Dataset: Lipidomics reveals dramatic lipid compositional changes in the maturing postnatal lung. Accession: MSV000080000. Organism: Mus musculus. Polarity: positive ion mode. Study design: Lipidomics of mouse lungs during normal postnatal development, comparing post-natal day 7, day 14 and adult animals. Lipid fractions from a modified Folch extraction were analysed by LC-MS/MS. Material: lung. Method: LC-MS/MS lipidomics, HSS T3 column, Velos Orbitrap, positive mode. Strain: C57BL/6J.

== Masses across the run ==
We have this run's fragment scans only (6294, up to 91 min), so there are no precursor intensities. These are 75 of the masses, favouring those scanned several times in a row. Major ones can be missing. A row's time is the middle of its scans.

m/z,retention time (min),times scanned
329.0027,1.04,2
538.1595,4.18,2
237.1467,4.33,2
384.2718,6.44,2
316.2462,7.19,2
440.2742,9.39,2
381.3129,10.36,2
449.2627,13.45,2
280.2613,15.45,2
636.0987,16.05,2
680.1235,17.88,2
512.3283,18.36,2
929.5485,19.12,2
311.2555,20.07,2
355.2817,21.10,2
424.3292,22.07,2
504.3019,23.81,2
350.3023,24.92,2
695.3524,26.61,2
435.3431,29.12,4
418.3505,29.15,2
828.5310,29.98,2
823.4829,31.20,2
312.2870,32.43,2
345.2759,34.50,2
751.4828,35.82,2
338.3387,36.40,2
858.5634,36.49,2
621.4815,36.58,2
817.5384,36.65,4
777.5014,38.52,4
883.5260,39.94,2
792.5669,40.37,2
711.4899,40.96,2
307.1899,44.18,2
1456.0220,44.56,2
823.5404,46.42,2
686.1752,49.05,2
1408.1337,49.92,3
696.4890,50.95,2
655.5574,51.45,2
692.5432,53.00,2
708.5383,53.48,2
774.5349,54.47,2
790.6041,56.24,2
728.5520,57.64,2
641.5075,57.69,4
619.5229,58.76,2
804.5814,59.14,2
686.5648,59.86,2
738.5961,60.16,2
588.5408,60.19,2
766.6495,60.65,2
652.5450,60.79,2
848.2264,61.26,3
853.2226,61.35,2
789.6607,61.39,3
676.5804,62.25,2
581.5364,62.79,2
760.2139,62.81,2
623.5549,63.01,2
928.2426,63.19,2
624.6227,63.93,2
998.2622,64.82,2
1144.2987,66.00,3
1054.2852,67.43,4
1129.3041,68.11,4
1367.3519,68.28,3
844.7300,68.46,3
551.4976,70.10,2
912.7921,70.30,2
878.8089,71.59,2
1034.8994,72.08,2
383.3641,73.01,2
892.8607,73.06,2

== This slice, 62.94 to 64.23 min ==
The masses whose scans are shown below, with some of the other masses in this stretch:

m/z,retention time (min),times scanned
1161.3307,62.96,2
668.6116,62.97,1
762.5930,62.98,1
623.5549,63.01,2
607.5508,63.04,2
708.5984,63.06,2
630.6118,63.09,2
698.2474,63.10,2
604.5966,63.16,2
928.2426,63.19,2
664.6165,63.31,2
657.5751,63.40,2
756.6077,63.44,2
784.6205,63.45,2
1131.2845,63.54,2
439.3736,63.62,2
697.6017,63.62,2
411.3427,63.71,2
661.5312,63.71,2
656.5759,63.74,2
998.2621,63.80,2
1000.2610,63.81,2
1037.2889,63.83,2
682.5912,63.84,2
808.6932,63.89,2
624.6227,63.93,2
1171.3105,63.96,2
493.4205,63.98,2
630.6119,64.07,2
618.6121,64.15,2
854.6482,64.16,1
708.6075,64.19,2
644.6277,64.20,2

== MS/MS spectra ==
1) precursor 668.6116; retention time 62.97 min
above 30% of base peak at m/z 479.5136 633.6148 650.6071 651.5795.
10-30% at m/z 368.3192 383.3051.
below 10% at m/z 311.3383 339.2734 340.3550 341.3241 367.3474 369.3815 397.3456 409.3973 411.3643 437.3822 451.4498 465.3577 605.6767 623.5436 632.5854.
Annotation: Ion formula C41H82NO5+; adduct and structure open.

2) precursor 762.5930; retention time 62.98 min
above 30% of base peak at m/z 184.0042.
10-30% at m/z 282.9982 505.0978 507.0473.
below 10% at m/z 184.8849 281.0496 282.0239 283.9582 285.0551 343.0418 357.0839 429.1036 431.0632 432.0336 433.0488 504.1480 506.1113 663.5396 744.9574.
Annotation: Ion formula probably C42H85NO8P+.

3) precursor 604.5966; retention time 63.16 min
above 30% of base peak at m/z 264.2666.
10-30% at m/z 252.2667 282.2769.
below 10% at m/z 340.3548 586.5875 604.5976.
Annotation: Cer 18:1;O2/22:0, C40H79NO3, [M+H-H2O]+; ceramide by its class-specific fragments.

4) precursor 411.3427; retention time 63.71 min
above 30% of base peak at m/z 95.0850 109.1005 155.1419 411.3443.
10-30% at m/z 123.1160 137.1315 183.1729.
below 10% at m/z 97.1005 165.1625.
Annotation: Assigned ions: 109.1005 C8H13+, 95.0850 C7H11+. Ion formula C25H47O4+; adduct and structure open. (p = 0.99) Class: Glycerolipids.

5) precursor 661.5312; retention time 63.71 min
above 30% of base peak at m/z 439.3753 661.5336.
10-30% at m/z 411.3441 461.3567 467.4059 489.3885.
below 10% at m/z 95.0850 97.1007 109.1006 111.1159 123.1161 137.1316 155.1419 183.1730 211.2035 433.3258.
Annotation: Ion formula probably C39H74NaO6+.

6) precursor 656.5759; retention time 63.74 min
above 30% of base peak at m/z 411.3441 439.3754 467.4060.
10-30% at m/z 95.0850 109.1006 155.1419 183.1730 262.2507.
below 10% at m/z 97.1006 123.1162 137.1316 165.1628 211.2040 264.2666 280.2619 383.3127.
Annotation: triacylglycerol; TG 36:0; C39H74O6; [M+NH4]+.

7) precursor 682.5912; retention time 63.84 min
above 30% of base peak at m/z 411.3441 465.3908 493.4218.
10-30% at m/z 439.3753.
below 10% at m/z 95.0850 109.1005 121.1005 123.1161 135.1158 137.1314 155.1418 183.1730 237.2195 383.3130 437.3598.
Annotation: [M+NH4]+ of TG 38:1, C41H76O6 (rule-based lipid annotation).

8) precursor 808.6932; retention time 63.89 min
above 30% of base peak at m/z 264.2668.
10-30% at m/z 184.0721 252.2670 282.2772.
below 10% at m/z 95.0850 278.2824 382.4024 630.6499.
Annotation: C49H94NO7+; most likely C49H95NO8 as [M+H-H2O]+. No structure assigned. (p = 0.95)

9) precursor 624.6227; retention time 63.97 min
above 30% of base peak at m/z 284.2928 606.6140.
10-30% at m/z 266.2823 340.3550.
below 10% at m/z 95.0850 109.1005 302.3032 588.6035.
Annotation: Peaks explained: 606.6140 C40H80NO2+, 340.3550 C22H46NO+, 284.2928 C18H38NO+, 266.2823 C18H36N+. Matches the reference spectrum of Cer 40:0;O2: C40H81NO3, ion [M+H]+.

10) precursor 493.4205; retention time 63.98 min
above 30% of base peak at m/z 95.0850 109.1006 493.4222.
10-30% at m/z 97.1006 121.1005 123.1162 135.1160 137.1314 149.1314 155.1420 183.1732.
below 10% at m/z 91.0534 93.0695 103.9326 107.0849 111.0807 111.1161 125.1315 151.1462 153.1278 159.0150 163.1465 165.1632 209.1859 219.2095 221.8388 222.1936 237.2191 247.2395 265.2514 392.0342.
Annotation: Fragments: 121.1005 C9H13+, 109.1006 C8H13+, 97.1006 C7H13+, 95.0850 C7H11+. Ion formula C31H57O4+; adduct and structure open. (p = 0.98) Class: Glycerolipids.

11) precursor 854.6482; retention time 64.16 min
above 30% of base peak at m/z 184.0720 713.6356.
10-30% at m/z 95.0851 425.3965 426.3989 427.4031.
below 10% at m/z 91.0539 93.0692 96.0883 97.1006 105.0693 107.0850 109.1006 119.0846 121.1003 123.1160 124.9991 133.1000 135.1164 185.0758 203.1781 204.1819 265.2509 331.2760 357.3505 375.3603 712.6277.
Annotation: Ion formula probably C49H91NO8P+. (p = 0.88) Class: Glycerophospholipids. The selected precursor is its M+2 isotope peak.

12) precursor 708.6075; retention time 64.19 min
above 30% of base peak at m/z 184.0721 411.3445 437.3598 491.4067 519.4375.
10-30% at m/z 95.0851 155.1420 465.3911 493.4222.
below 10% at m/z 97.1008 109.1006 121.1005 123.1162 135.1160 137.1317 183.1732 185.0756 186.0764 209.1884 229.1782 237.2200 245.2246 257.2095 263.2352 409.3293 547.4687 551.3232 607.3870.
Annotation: triacylglycerol; TG 40:2; C43H78O6; [M+NH4]+.

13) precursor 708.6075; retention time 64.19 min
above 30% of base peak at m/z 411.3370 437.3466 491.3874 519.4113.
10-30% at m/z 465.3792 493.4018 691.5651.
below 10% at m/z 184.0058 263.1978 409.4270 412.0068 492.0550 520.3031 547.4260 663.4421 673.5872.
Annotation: Ion formula C43H82NO6+; adduct and structure open. A better scan would help confirm this. Some main peaks are unassigned, so the spectrum may be mixed.

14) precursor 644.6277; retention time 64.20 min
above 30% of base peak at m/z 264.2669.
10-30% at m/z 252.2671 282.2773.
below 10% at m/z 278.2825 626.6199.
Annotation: Cer 18:1;O2/25:1, C43H83NO3, [M+H-H2O]+; ceramide by its class-specific fragments.

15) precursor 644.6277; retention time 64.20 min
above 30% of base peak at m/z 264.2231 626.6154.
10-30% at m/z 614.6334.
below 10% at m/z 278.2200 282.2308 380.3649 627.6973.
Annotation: Ion formula C43H82NO2+; adduct and structure open. A better scan would help confirm this.

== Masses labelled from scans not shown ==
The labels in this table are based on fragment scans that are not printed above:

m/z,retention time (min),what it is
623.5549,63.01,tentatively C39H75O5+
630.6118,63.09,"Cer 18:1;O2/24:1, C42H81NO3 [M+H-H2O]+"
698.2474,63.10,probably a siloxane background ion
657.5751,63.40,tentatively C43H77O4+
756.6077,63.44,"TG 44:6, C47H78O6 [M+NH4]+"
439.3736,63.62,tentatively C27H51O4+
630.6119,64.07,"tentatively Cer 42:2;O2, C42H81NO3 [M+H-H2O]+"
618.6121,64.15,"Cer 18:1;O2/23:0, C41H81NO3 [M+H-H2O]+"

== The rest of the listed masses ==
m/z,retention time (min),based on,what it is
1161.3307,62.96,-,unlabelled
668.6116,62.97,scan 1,probably C41H82NO5+
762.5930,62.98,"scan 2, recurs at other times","tentatively C42H85NO8P+ (perhaps background, or a peak's tail)"
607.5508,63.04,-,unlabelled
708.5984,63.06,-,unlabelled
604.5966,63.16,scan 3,"Cer 18:1;O2/22:0, C40H79NO3 [M+H-H2O]+"
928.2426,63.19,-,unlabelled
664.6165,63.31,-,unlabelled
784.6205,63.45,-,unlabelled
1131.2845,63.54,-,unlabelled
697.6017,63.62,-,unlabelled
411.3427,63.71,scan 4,C25H47O4+
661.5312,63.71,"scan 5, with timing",probably [M+Na]+ of the molecule that gives 656.5759 (TG 36:0)
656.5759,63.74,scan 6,"TG 36:0, C39H74O6 [M+NH4]+"
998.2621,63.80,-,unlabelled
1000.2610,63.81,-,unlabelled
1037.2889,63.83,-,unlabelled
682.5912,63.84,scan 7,"TG 38:1, C41H76O6 [M+NH4]+"
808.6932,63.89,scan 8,probably C49H95NO8 [M+H-H2O]+
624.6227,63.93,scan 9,"putatively Cer 40:0;O2, C40H81NO3 [M+H]+"
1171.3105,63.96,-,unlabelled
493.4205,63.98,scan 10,C31H57O4+
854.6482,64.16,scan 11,perhaps an isotope peak of C49H91NO8P+
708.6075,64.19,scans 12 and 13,"TG 40:2, C43H78O6 [M+NH4]+"
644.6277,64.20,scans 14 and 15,"Cer 18:1;O2/25:1, C43H83NO3 [M+H-H2O]+"

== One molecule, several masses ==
- At 63.74 min, 2 masses probably come from one molecule, TG 36:0 (C39H74O6): 656.5759 [M+NH4]+ and 661.5312 [M+Na]+.